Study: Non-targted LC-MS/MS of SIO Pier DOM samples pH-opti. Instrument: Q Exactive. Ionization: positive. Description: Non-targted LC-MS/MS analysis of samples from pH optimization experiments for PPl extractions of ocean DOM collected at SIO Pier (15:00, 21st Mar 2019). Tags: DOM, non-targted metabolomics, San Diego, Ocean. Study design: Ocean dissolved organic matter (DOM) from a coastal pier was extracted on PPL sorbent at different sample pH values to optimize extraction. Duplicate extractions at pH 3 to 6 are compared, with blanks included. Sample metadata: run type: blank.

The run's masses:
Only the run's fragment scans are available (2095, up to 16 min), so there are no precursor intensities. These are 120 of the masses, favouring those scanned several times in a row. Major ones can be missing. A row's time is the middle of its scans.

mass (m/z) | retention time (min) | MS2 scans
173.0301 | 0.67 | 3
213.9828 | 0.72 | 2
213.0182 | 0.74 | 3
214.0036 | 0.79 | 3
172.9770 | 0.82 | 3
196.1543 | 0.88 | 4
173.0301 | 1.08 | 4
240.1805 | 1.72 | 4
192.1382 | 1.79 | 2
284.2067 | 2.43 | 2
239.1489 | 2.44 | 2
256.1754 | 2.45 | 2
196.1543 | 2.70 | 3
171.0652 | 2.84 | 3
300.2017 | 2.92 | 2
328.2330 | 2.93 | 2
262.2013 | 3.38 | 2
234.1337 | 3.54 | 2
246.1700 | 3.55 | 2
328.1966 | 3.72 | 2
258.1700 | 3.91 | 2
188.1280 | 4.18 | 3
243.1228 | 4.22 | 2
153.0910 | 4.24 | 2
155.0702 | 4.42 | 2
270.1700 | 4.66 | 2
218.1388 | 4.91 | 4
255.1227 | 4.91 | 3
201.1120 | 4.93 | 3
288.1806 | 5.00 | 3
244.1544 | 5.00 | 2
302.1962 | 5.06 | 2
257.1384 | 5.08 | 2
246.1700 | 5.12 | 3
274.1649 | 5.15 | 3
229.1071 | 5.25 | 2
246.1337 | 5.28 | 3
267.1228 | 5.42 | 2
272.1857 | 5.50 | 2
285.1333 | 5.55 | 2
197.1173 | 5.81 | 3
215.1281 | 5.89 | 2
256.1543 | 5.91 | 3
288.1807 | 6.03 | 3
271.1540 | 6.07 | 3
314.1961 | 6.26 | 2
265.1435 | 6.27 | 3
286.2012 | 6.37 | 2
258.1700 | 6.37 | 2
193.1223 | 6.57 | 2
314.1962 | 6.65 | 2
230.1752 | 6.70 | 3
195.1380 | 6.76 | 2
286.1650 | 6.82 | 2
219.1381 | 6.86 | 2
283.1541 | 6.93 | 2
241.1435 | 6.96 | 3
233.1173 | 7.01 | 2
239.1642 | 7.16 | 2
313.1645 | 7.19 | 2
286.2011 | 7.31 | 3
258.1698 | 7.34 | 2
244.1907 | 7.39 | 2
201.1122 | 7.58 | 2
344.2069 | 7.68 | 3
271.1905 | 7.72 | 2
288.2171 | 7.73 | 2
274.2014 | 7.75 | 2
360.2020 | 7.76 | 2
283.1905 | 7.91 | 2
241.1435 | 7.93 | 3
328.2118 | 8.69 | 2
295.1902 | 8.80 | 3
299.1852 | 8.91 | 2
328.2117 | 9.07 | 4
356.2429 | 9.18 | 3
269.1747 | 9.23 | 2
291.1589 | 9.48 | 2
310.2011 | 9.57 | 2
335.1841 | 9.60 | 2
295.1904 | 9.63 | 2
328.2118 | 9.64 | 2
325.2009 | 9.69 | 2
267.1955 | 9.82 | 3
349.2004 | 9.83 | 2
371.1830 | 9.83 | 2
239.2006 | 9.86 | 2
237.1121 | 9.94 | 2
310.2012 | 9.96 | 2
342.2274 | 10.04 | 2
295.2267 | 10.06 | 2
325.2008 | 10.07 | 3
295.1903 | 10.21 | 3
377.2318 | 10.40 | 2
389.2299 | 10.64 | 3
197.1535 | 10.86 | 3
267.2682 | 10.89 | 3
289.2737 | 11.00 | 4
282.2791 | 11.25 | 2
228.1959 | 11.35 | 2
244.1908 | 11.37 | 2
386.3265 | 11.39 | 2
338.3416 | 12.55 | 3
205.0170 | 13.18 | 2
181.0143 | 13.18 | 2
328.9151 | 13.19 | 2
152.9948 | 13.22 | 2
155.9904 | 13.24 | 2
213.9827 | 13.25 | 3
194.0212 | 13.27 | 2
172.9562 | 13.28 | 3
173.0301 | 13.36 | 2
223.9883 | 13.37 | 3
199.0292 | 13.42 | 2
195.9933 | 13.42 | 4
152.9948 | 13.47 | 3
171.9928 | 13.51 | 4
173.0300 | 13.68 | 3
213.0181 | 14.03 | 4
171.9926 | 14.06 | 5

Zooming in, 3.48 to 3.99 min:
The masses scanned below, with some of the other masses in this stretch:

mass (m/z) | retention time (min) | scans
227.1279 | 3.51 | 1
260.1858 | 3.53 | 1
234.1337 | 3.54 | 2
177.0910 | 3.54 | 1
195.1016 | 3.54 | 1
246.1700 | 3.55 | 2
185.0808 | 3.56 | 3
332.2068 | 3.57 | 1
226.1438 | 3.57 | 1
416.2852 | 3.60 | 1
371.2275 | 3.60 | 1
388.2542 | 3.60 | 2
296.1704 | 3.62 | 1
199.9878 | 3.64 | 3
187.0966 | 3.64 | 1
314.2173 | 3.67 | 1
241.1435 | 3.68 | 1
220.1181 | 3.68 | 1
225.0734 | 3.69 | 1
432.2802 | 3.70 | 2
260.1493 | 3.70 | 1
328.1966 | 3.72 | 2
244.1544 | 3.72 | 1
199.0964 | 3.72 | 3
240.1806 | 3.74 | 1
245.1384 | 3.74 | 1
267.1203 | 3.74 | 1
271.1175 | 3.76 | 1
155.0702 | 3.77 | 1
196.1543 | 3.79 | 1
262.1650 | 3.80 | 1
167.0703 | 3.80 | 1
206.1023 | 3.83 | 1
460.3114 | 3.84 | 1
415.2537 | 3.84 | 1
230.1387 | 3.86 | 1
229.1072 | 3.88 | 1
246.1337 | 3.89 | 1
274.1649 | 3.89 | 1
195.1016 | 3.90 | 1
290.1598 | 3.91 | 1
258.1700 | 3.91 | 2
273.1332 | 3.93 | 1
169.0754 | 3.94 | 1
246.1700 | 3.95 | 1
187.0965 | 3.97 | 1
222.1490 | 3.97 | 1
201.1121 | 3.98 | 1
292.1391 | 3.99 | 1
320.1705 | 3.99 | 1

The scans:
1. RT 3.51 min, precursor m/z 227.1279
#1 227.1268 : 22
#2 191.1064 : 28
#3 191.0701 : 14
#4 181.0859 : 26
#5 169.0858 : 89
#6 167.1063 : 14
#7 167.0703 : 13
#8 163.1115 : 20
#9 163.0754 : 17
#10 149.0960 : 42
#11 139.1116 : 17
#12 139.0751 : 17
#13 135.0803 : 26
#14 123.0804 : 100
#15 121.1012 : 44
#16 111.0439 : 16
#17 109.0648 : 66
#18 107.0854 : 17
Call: Ion formula C12H19O4+; adduct and structure open. Estimated probability 1.00.
Annotated peaks: m/z 227.1268 C12H19O4+ precursor; m/z 191.1064 C12H15O2+ (2 H2O lost); m/z 181.0859 C10H13O3+ (C2H6O lost); m/z 169.0858 C9H13O3+ (C3H6O lost); m/z 167.1063 C10H15O2+ (C2H4O2 lost); m/z 167.0703 C9H11O3+ (C3H8O lost); m/z 163.1115 C11H15O+ (CH2O2 + H2O lost); m/z 163.0754 C10H11O2+; m/z 149.0960 C10H13O+ (C2H6O3 lost); m/z 139.1116 C9H15O+ (C3H4O3 lost); m/z 139.0751 C8H11O2+ (C4H8O2 lost); m/z 135.0803 C9H11O+ (C3H8O3 lost); m/z 121.1012 C9H13+; m/z 111.0439 C6H7O2+; m/z 109.0648 C7H9O+; m/z 107.0854 C8H11+

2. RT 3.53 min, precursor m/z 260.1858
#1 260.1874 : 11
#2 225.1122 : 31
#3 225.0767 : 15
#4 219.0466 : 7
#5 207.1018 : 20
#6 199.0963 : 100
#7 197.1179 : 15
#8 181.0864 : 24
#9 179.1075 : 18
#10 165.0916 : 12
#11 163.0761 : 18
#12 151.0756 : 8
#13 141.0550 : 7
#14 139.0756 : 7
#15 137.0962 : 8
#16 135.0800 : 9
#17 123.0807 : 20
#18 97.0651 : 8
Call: Ion formula C13H26NO4+; adduct and structure open. Some main peaks are unassigned, so the spectrum may be mixed.

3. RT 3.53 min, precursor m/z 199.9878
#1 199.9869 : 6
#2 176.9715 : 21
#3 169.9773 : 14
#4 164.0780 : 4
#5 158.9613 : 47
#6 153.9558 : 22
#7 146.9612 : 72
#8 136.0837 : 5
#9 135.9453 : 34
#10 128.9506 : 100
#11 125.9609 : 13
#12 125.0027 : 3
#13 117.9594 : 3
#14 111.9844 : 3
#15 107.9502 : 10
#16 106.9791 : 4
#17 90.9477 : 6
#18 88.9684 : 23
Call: Likely inorganic or metal-containing ion. Estimated probability 0.80.

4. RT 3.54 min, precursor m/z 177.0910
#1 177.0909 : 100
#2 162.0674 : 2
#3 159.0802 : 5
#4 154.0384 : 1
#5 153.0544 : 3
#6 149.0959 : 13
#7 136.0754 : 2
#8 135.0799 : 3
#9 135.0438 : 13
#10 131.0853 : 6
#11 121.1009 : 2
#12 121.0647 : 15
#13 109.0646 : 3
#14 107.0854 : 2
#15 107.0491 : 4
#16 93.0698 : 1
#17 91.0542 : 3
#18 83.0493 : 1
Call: Ion formula C11H13O2+; adduct and structure open. Estimated probability 0.92.
Annotated peaks: m/z 177.0909 C11H13O2+ precursor; m/z 162.0674 C10H10O2+•; m/z 159.0802 C11H11O+ (H2O lost); m/z 149.0959 C10H13O+ (CO lost); m/z 135.0799 C9H11O+ (C2H2O lost); m/z 135.0438 C8H7O2+ (C3H6 lost); m/z 131.0853 C10H11+ (CH2O2 lost); m/z 121.1009 C9H13+ (C2O2 lost); m/z 121.0647 C8H9O+ (C3H4O lost); m/z 109.0646 C7H9O+ (C4H4O lost); m/z 107.0854 C8H11+ (C3H2O2 lost); m/z 107.0491 C7H7O+ (C4H6O lost); m/z 93.0698 C7H9+ (C4H4O2 lost); m/z 91.0542 C7H7+ (C4H6O2 lost); m/z 83.0493 C5H7O+ (C6H6O lost)

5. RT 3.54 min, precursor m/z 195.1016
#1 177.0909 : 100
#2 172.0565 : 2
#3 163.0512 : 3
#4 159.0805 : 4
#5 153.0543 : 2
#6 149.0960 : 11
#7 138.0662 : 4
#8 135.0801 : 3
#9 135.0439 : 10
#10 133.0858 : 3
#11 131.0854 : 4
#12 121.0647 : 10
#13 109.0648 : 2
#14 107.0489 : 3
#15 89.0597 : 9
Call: Likely formula C11H14O3 ([M+H]+, ion C11H15O3+). Estimated probability 0.84.
Annotated peaks: m/z 177.0909 C11H13O2+ (H2O lost); m/z 149.0960 C10H13O+ (CH2O2 lost); m/z 135.0439 C8H7O2+ (C3H8O lost); m/z 121.0647 C8H9O+ (C3H6O2 lost)
Candidates for C11H14O3 [M+H]+, with the chance of each: CCCc1cc(C)c(C=CC(=O)O)o1 (in silico) 0.09; Auxofuran, CCCc1coc2c1C(O)CCC2=O 0.07; none of these 0.84

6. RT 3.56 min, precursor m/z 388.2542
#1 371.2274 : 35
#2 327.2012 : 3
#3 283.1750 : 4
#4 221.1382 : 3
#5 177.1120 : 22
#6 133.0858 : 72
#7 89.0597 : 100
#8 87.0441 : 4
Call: [M+NH4]+ of C16H34O9: Octaethylene glycol, OCCOCCOCCOCCOCCOCCOCCOCCO. Estimated probability 0.92. Likely class: Organooxygen compounds.
Annotated peaks: m/z 371.2274 C16H35O9+ (NH3 lost); m/z 177.1120 C8H17O4+ (piece *CCOCCOCCOCCO); m/z 133.0858 C6H13O3+ (piece *CCOCCOCCO); m/z 89.0597 C4H9O2+ (piece *CCOCCO)
Candidates for C16H34O9 [M+NH4]+, with the chance of each: Octaethylene glycol, OCCOCCOCCOCCOCCOCCOCCOCCO 0.92; none of these 0.08

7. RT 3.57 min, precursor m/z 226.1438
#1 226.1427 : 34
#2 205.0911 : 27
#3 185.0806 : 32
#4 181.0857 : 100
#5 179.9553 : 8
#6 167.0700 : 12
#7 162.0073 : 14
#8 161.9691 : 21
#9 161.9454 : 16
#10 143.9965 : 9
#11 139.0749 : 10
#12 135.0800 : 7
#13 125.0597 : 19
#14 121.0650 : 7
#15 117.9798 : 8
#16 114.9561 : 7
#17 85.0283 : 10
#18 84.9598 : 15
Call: Best ion formula, uncertain: C12H20NO3+. Estimated probability 0.79.
Annotated peaks: m/z 226.1427 C12H20NO3+ precursor; m/z 181.0857 C10H13O3+ (C2H7N lost); m/z 167.0700 C9H11O3+ (C3H9N lost); m/z 139.0749 C8H11O2+ (C4H9NO lost); m/z 135.0800 C9H11O+ (C3H9NO2 lost); m/z 125.0597 C7H9O2+; m/z 121.0650 C8H9O+; m/z 85.0283 C4H5O2+

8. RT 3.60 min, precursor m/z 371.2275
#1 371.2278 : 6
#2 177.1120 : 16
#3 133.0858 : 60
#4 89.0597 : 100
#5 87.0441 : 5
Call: Appears at about the same time as scan 6, and together they fit one molecule, C16H34O9, as [M+NH4]+ there and [M+H]+ here. That would make the ion C16H35O9+.
Annotated peaks: m/z 371.2278 C16H35O9+ precursor; m/z 177.1120 C8H17O4+; m/z 133.0858 C6H13O3+; m/z 89.0597 C4H9O2+; m/z 87.0441 C4H7O2+

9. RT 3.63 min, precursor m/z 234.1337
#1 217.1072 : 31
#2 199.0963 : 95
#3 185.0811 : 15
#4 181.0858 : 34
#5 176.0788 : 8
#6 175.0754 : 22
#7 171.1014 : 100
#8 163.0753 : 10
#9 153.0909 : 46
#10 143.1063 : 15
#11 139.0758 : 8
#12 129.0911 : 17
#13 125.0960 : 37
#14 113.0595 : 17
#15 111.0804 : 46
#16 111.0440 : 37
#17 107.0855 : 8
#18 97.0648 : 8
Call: Likely formula C10H16O5 ([M+NH4]+, ion C10H20NO5+). Estimated probability 0.96.
Annotated peaks: m/z 217.1072 C10H17O5+ (NH3 lost); m/z 199.0963 C10H15O4+ (H2O + NH3 lost); m/z 185.0811 C9H13O4+; m/z 181.0858 C10H13O3+ (2 H2O + NH3 lost); m/z 171.1014 C9H15O3+ (CH5NO2 lost); m/z 163.0753 C10H11O2+; m/z 153.0909 C9H13O2+; m/z 143.1063 C8H15O2+ (C2H5NO3 lost); m/z 139.0758 C8H11O2+; m/z 129.0911 C7H13O2+; m/z 125.0960 C8H13O+; m/z 113.0595 C6H9O2+; m/z 111.0804 C7H11O+; m/z 111.0440 C6H7O2+; m/z 107.0855 C8H11+; m/z 97.0648 C6H9O+

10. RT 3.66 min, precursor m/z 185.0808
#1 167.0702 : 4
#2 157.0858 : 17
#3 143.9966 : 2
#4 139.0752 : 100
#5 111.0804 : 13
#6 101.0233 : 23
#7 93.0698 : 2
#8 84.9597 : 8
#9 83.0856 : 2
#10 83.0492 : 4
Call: Ion formula C9H13O4+; adduct and structure open. Estimated probability 1.00.
Annotated peaks: m/z 157.0858 C8H13O3+ (CO lost); m/z 139.0752 C8H11O2+ (CH2O2 lost); m/z 111.0804 C7H11O+ (C2H2O3 lost); m/z 101.0233 C4H5O3+ (C5H8O lost)

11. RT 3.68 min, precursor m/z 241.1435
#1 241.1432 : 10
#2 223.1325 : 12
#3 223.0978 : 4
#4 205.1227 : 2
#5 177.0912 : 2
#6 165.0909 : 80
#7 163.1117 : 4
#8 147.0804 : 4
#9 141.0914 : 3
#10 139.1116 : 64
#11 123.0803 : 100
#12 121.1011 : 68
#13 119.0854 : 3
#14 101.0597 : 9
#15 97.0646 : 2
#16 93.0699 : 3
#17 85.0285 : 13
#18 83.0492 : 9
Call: Likely formula C13H20O4 ([M+H]+, ion C13H21O4+). Estimated probability 0.85.
Annotated peaks: m/z 241.1432 C13H21O4+ precursor; m/z 223.1325 C13H19O3+ (H2O lost); m/z 165.0909 C10H13O2+ (C3H8O2 lost); m/z 163.1117 C11H15O+ (C2H6O3 lost); m/z 147.0804 C10H11O+; m/z 139.1116 C9H15O+; m/z 121.1011 C9H13+; m/z 101.0597 C5H9O2+; m/z 85.0285 C4H5O2+; m/z 83.0492 C5H7O+

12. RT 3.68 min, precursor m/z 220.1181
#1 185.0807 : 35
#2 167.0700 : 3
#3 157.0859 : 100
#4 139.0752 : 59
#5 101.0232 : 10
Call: Ion formula C9H18NO5+; adduct and structure open. Estimated probability 0.99.
Annotated peaks: m/z 185.0807 C9H13O4+ (H2O + NH3 lost); m/z 157.0859 C8H13O3+ (CH5NO2 lost); m/z 139.0752 C8H11O2+; m/z 101.0232 C4H5O3+

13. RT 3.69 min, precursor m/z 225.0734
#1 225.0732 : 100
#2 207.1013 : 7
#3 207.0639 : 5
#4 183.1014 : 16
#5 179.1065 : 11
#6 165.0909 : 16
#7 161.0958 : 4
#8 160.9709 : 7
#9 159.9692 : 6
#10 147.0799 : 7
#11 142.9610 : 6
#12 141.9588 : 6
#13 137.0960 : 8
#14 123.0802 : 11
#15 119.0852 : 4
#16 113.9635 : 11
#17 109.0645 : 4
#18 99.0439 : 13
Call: Ion formula C9H14NaO5+; adduct and structure open. Another ion of the same compound would help confirm this.

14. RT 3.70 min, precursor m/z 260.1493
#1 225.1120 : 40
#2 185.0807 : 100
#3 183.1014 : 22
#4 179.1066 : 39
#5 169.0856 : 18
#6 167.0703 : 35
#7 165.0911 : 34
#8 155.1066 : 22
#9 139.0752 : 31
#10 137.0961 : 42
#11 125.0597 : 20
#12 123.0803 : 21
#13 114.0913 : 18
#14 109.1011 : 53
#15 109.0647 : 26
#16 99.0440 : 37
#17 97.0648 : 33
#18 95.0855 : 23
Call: Ion formula C12H22NO5+; adduct and structure open. Estimated probability 1.00.
Annotated peaks: m/z 225.1120 C12H17O4+ (H2O + NH3 lost); m/z 185.0807 C9H13O4+ (C3H9NO lost); m/z 183.1014 C10H15O3+ (C2H7NO2 lost); m/z 179.1066 C11H15O2+; m/z 169.0856 C9H13O3+ (C3H9NO2 lost); m/z 167.0703 C9H11O3+; m/z 165.0911 C10H13O2+; m/z 155.1066 C9H15O2+; m/z 139.0752 C8H11O2+; m/z 137.0961 C9H13O+; m/z 125.0597 C7H9O2+; m/z 109.1011 C8H13+; m/z 109.0647 C7H9O+; m/z 99.0440 C5H7O2+; m/z 97.0648 C6H9O+; m/z 95.0855 C7H11+

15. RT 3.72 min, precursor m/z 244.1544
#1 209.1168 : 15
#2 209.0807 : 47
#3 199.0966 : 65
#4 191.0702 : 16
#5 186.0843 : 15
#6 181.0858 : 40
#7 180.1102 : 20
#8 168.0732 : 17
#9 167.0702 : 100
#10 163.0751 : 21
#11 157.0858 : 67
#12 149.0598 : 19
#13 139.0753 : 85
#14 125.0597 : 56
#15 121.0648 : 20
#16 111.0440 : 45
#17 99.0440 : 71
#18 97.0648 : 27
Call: Best ion formula, uncertain: C12H22NO4+. Estimated probability 0.85.
Annotated peaks: m/z 209.1168 C12H17O3+ (H2O + NH3 lost); m/z 199.0966 C10H15O4+ (C2H7N lost); m/z 181.0858 C10H13O3+; m/z 167.0702 C9H11O3+; m/z 163.0751 C10H11O2+; m/z 157.0858 C8H13O3+ (C4H9NO lost); m/z 149.0598 C9H9O2+; m/z 139.0753 C8H11O2+; m/z 125.0597 C7H9O2+; m/z 121.0648 C8H9O+; m/z 111.0440 C6H7O2+; m/z 99.0440 C5H7O2+; m/z 97.0648 C6H9O+

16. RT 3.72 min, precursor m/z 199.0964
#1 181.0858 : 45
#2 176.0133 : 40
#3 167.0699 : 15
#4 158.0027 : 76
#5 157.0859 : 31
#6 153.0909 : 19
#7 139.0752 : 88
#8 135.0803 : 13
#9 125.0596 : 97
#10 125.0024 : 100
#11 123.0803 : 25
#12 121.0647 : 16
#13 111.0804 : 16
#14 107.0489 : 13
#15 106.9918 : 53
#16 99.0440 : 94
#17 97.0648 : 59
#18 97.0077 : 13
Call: Ion formula C10H15O4+; adduct and structure open. Estimated probability 1.00.
Annotated peaks: m/z 181.0858 C10H13O3+ (H2O lost); m/z 167.0699 C9H11O3+ (CH4O lost); m/z 157.0859 C8H13O3+ (C2H2O lost); m/z 153.0909 C9H13O2+ (CH2O2 lost); m/z 139.0752 C8H11O2+ (C2H4O2 lost); m/z 135.0803 C9H11O+ (CH2O2 + H2O lost); m/z 125.0596 C7H9O2+ (C3H6O2 lost); m/z 121.0647 C8H9O+ (C2H6O3 lost); m/z 111.0804 C7H11O+ (C3H4O3 lost); m/z 107.0489 C7H7O+ (C3H8O3 lost); m/z 99.0440 C5H7O2+; m/z 97.0648 C6H9O+

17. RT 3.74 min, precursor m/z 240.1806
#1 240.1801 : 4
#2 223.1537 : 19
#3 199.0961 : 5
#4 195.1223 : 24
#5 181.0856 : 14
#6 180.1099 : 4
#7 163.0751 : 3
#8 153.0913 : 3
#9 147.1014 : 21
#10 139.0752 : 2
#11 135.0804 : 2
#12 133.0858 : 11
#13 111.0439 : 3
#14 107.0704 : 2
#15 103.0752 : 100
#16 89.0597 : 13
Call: [M+NH4]+ of C10H22O5: Tetraglyme, COCCOCCOCCOCCOC. Estimated probability 0.93. Likely class: Organooxygen compounds.
Annotated peaks: m/z 240.1801 C10H26NO5+ precursor; m/z 223.1537 C10H23O5+ (NH3 lost); m/z 195.1223 C8H19O5+ (C2H7N lost); m/z 147.1014 C7H15O3+ (piece *CCOCCOCCOC); m/z 103.0752 C5H11O2+ (piece *CCOCCOC); m/z 89.0597 C4H9O2+ (piece *COCCOC)
Candidates for C10H22O5 [M+NH4]+, with the chance of each: Tetraglyme, COCCOCCOCCOCCOC 0.93; none of these 0.07

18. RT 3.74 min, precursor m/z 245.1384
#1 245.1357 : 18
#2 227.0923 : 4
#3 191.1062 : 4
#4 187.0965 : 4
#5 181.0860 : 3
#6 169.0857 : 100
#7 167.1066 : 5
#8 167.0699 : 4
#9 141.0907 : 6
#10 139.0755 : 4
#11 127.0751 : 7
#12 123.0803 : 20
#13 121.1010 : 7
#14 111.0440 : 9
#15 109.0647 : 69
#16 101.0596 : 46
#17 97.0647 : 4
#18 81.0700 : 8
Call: Ion formula C12H21O5+; adduct and structure open. Estimated probability 0.98.
Annotated peaks: m/z 245.1357 C12H21O5+ precursor; m/z 187.0965 C9H15O4+ (C3H6O lost); m/z 169.0857 C9H13O3+ (C3H8O2 lost); m/z 167.1066 C10H15O2+ (C2H6O3 lost); m/z 167.0699 C9H11O3+; m/z 141.0907 C8H13O2+; m/z 127.0751 C7H11O2+; m/z 121.1010 C9H13+; m/z 111.0440 C6H7O2+; m/z 109.0647 C7H9O+; m/z 101.0596 C5H9O2+; m/z 81.0700 C6H9+

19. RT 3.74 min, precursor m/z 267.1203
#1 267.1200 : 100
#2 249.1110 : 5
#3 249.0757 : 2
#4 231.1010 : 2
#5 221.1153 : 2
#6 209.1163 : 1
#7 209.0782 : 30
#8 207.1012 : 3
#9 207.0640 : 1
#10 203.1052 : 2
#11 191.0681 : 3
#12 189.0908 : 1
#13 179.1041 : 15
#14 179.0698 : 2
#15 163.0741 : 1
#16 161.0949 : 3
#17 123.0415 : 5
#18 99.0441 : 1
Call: Likely formula C12H20O5 ([M+Na]+, ion C12H20NaO5+). Estimated probability 0.87.
Annotated peaks: m/z 267.1200 C12H20NaO5+ precursor; m/z 221.1153 C11H18NaO3+ (CH2O2 lost); m/z 209.1163 C12H17O3+; m/z 209.0782 C9H14NaO4+ (C3H6O lost); m/z 207.1012 C12H15O3+; m/z 191.0681 C9H12NaO3+ (C3H8O2 lost); m/z 179.1041 C9H16NaO2+ (C3H4O3 lost); m/z 179.0698 C10H11O3+; m/z 123.0415 C5H8NaO2+; m/z 99.0441 C5H7O2+

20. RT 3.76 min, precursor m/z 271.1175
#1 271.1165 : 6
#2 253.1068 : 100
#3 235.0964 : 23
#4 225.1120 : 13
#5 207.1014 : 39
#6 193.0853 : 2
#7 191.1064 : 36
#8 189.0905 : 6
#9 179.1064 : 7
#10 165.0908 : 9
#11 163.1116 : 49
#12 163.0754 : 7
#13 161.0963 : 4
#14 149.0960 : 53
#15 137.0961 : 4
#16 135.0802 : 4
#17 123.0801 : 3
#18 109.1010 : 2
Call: Likely formula C13H18O6 ([M+H]+, ion C13H19O6+). Estimated probability 0.91.
Annotated peaks: m/z 271.1165 C13H19O6+ precursor; m/z 253.1068 C13H17O5+ (H2O lost); m/z 235.0964 C13H15O4+ (2 H2O lost); m/z 225.1120 C12H17O4+ (CH2O2 lost); m/z 207.1014 C12H15O3+ (CH2O2 + H2O lost); m/z 191.1064 C12H15O2+ (CH4O4 lost); m/z 189.0905 C12H13O2+; m/z 179.1064 C11H15O2+ (C2H4O4 lost); m/z 165.0908 C10H13O2+; m/z 163.1116 C11H15O+; m/z 163.0754 C10H11O2+; m/z 161.0963 C11H13O+; m/z 149.0960 C10H13O+

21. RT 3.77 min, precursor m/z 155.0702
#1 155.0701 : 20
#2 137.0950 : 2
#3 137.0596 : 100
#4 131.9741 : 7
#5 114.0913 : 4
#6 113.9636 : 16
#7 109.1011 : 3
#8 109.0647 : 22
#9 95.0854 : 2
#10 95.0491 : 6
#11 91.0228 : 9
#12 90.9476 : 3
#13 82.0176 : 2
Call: Likely formula C8H10O3 ([M+H]+, ion C8H11O3+). Estimated probability 0.87.
Annotated peaks: m/z 155.0701 C8H11O3+ precursor; m/z 137.0596 C8H9O2+ (H2O lost); m/z 109.0647 C7H9O+ (CH2O2 lost); m/z 95.0491 C6H7O+ (C2H4O2 lost)

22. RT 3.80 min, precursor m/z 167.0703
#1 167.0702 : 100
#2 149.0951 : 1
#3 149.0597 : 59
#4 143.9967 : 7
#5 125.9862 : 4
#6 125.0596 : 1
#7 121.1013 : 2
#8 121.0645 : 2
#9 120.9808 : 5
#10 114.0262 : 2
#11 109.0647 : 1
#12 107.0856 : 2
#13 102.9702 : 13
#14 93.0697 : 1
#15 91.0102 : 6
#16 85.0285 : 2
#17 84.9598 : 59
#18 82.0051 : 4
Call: Ion formula C9H11O3+; adduct and structure open.

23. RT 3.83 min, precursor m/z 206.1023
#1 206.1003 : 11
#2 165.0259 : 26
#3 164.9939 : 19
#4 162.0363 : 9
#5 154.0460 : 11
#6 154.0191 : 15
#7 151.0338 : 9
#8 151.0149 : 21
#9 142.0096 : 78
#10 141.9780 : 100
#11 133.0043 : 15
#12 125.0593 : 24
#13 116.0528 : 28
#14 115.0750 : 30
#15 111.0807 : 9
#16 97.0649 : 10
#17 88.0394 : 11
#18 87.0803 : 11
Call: Low-mass fragments fit 115.0750 C6H11O2+, 97.0649 C6H9O+, 88.0394 C3H6NO2+, 87.0803 C5H11O+. No formula scored well. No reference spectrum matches.

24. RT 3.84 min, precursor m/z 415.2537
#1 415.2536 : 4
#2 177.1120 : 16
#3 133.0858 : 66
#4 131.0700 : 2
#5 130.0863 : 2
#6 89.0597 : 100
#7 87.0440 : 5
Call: Level 3: C18H38O10 | [M+H]+ | Nonaethylene glycol or isomer | OCCOCCOCCOCCOCCOCCOCCOCCOCCO. Class: Organooxygen compounds.
Annotated peaks: m/z 415.2536 C18H39O10+ precursor; m/z 177.1120 C8H17O4+; m/z 133.0858 C6H13O3+; m/z 131.0700 C6H11O3+; m/z 89.0597 C4H9O2+; m/z 87.0440 C4H7O2+

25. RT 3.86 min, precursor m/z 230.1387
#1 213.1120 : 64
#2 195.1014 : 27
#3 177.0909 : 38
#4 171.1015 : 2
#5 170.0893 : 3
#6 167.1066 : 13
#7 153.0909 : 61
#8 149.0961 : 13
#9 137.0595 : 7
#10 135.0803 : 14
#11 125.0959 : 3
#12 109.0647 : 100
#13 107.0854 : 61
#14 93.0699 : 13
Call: Ion formula C11H20NO4+; adduct and structure open. Estimated probability 1.00.
Annotated peaks: m/z 213.1120 C11H17O4+ (NH3 lost); m/z 195.1014 C11H15O3+ (H2O + NH3 lost); m/z 177.0909 C11H13O2+ (2 H2O + NH3 lost); m/z 167.1066 C10H15O2+ (CH5NO2 lost); m/z 153.0909 C9H13O2+ (C2H7NO2 lost); m/z 149.0961 C10H13O+; m/z 137.0595 C8H9O2+; m/z 135.0803 C9H11O+; m/z 109.0647 C7H9O+; m/z 107.0854 C8H11+; m/z 93.0699 C7H9+

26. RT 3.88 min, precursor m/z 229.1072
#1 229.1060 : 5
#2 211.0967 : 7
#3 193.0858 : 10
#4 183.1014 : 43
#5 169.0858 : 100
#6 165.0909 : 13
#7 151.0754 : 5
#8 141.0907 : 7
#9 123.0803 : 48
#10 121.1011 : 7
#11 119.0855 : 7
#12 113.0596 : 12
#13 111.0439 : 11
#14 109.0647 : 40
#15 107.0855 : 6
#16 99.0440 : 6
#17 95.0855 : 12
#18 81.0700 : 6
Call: Ion formula C11H17O5+; adduct and structure open. Estimated probability 1.00.
Annotated peaks: m/z 229.1060 C11H17O5+ precursor; m/z 211.0967 C11H15O4+ (H2O lost); m/z 193.0858 C11H13O3+ (2 H2O lost); m/z 183.1014 C10H15O3+ (CH2O2 lost); m/z 169.0858 C9H13O3+ (C2H4O2 lost); m/z 165.0909 C10H13O2+ (CH2O2 + H2O lost); m/z 151.0754 C9H11O2+ (C2H6O3 lost); m/z 141.0907 C8H13O2+ (C3H4O3 lost); m/z 121.1011 C9H13+; m/z 119.0855 C9H11+; m/z 113.0596 C6H9O2+; m/z 111.0439 C6H7O2+; m/z 109.0647 C7H9O+; m/z 107.0855 C8H11+; m/z 99.0440 C5H7O2+; m/z 95.0855 C7H11+; m/z 81.0700 C6H9+

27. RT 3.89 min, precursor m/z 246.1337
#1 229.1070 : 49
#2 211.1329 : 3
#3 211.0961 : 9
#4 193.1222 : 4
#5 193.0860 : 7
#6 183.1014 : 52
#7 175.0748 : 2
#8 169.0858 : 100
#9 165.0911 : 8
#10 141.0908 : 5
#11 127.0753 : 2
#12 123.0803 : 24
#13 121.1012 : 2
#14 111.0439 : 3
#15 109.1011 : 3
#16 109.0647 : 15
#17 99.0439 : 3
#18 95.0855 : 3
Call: Likely formula C11H16O5 ([M+NH4]+, ion C11H20NO5+). Estimated probability 0.97.
Annotated peaks: m/z 229.1070 C11H17O5+ (NH3 lost); m/z 211.0961 C11H15O4+ (H2O + NH3 lost); m/z 193.0860 C11H13O3+ (2 H2O + NH3 lost); m/z 183.1014 C10H15O3+ (CH5NO2 lost); m/z 169.0858 C9H13O3+ (C2H7NO2 lost); m/z 165.0911 C10H13O2+; m/z 141.0908 C8H13O2+; m/z 109.0647 C7H9O+

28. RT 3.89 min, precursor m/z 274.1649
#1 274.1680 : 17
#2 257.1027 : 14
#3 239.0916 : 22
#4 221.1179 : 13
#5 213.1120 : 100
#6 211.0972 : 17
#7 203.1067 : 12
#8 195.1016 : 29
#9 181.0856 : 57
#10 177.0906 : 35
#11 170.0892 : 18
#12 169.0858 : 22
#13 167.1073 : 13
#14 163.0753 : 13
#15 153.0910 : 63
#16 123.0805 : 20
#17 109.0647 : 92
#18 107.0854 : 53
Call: Best ion formula, uncertain: C13H24NO5+. Estimated probability 0.80.
Annotated peaks: m/z 221.1179 C13H17O3+ (2 H2O + NH3 lost); m/z 213.1120 C11H17O4+ (C2H7NO lost); m/z 211.0972 C11H15O4+; m/z 203.1067 C13H15O2+; m/z 195.1016 C11H15O3+; m/z 181.0856 C10H13O3+; m/z 177.0906 C11H13O2+; m/z 169.0858 C9H13O3+; m/z 167.1073 C10H15O2+; m/z 163.0753 C10H11O2+; m/z 153.0910 C9H13O2+; m/z 109.0647 C7H9O+; m/z 107.0854 C8H11+

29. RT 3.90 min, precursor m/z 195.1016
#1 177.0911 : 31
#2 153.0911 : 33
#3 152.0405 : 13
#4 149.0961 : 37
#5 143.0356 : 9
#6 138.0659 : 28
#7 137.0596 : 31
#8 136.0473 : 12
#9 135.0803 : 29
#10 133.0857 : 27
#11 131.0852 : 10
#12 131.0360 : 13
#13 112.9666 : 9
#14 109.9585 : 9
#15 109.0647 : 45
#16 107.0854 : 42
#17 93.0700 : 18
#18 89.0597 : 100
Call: Ion formula C11H15O3+; adduct and structure open. Estimated probability 1.00.
Annotated peaks: m/z 177.0911 C11H13O2+ (H2O lost); m/z 153.0911 C9H13O2+ (C2H2O lost); m/z 149.0961 C10H13O+ (CH2O2 lost); m/z 137.0596 C8H9O2+ (C3H6O lost); m/z 135.0803 C9H11O+ (C2H4O2 lost); m/z 131.0852 C10H11+ (CH2O2 + H2O lost); m/z 109.0647 C7H9O+ (C4H6O2 lost); m/z 107.0854 C8H11+ (C3H4O3 lost); m/z 93.0700 C7H9+

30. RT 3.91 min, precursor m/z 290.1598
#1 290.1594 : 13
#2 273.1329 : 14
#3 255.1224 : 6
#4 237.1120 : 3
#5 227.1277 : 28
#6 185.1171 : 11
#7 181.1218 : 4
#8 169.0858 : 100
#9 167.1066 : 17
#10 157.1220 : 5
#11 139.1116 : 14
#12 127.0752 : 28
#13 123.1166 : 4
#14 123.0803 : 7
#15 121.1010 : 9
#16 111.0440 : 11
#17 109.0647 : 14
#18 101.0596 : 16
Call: Ion formula C13H24NO6+; adduct and structure open. Estimated probability 0.99.
Annotated peaks: m/z 290.1594 C13H24NO6+ precursor; m/z 273.1329 C13H21O6+ (NH3 lost); m/z 255.1224 C13H19O5+ (H2O + NH3 lost); m/z 227.1277 C12H19O4+ (CH5NO2 lost); m/z 185.1171 C10H17O3+; m/z 169.0858 C9H13O3+; m/z 167.1066 C10H15O2+; m/z 157.1220 C9H17O2+; m/z 139.1116 C9H15O+; m/z 127.0752 C7H11O2+; m/z 121.1010 C9H13+; m/z 111.0440 C6H7O2+; m/z 109.0647 C7H9O+; m/z 101.0596 C5H9O2+

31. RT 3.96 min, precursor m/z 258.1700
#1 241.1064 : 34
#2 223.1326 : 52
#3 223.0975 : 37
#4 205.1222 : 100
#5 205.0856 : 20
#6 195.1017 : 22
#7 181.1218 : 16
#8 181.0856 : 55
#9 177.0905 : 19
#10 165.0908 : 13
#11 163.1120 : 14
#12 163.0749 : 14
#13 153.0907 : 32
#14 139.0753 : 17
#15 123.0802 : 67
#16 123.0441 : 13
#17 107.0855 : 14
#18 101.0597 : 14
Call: Best ion formula, uncertain: C13H24NO4+. Estimated probability 0.79.
Annotated peaks: m/z 223.1326 C13H19O3+ (H2O + NH3 lost); m/z 205.1222 C13H17O2+ (2 H2O + NH3 lost); m/z 195.1017 C11H15O3+; m/z 181.1218 C11H17O2+ (C2H7NO2 lost); m/z 181.0856 C10H13O3+; m/z 177.0905 C11H13O2+; m/z 165.0908 C10H13O2+; m/z 163.1120 C11H15O+; m/z 163.0749 C10H11O2+; m/z 153.0907 C9H13O2+; m/z 139.0753 C8H11O2+; m/z 123.0441 C7H7O2+; m/z 107.0855 C8H11+; m/z 101.0597 C5H9O2+

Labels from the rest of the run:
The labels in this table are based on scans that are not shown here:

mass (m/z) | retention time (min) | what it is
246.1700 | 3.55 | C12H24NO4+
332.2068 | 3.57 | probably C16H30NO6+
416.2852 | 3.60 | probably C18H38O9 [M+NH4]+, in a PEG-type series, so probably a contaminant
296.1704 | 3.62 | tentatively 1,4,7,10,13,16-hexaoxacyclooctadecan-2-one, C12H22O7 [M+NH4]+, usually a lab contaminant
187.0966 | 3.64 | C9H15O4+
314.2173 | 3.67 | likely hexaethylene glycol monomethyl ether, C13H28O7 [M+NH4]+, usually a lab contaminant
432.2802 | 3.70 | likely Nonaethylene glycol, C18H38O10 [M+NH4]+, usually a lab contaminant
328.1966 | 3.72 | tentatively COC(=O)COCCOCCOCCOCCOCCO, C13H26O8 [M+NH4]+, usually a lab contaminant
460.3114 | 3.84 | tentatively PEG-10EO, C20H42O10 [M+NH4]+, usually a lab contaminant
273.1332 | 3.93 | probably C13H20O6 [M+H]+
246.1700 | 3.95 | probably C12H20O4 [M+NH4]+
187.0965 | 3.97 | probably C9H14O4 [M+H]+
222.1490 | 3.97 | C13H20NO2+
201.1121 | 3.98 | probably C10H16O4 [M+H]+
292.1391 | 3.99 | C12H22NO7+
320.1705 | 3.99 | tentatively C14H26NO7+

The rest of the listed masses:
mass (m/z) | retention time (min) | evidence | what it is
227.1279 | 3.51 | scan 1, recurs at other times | C12H19O4+ (perhaps background, or a peak's tail)
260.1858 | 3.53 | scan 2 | probably C13H26NO4+ (the spectrum may be mixed)
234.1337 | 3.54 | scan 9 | probably C10H16O5 [M+NH4]+
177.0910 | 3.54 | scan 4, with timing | probably [M+H-H2O]+ of the molecule that gives 195.1016 (C11H14O3)
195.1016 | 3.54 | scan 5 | probably C11H14O3 [M+H]+
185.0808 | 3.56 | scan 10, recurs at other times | C9H13O4+ (perhaps background, or a peak's tail)
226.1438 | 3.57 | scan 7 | tentatively C12H20NO3+
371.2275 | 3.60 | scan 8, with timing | probably [M+H]+ of the molecule that gives 388.2542 (Octaethylene glycol), usually a lab contaminant
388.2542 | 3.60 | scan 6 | Octaethylene glycol, C16H34O9 [M+NH4]+, usually a lab contaminant
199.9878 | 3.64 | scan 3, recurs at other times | probably an inorganic or metal-containing ion (perhaps background, or a peak's tail)
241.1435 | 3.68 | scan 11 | probably C13H20O4 [M+H]+
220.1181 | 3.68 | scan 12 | C9H18NO5+
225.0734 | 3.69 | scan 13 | probably C9H14NaO5+
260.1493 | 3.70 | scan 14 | C12H22NO5+
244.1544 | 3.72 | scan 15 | tentatively C12H22NO4+
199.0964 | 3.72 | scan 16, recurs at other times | C10H15O4+ (perhaps background, or a peak's tail)
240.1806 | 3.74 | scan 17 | Tetraglyme, C10H22O5 [M+NH4]+, usually a lab contaminant
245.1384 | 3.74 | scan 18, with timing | probably [M+H]+ of the molecule that gives 267.1203 (C12H20O5)
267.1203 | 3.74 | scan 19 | probably C12H20O5 [M+Na]+
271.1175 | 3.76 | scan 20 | probably C13H18O6 [M+H]+
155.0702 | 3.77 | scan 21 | probably C8H10O3 [M+H]+
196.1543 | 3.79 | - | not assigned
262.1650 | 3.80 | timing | probably [M+NH4]+ of the molecule that gives 267.1203 (C12H20O5)
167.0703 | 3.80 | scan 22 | probably C9H11O3+
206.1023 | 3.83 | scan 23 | not assigned
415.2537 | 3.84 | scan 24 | tentatively Nonaethylene glycol or an isomer, C18H38O10 [M+H]+, usually a lab contaminant
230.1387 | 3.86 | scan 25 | C11H20NO4+
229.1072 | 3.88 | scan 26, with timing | probably [M+H]+ of the molecule that gives 246.1337 (C11H16O5)
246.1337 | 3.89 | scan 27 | probably C11H16O5 [M+NH4]+
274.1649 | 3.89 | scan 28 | tentatively C13H24NO5+
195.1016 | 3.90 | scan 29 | C11H15O3+
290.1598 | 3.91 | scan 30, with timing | probably [M+NH4]+ of the molecule that gives 273.1332 (C13H20O6)
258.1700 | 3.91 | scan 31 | tentatively C13H24NO4+
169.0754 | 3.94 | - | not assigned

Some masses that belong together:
- At 3.54 min, 2 masses probably come from one molecule, C11H14O3: 195.1016 [M+H]+ and 177.0910 [M+H-H2O]+.
- At 3.60 min, 2 masses probably come from one molecule, Octaethylene glycol (C16H34O9), usually a lab contaminant: 388.2542 [M+NH4]+ and 371.2275 [M+H]+.
- At 3.74 min, 3 masses probably come from one molecule, C12H20O5: 267.1203 [M+Na]+, 245.1384 [M+H]+ and 262.1650 [M+NH4]+.
- At 3.89 min, 2 masses probably come from one molecule, C11H16O5: 246.1337 [M+NH4]+ and 229.1072 [M+H]+.
- At 3.93 min, 2 masses probably come from one molecule, C13H20O6: 273.1332 [M+H]+ and 290.1598 [M+NH4]+.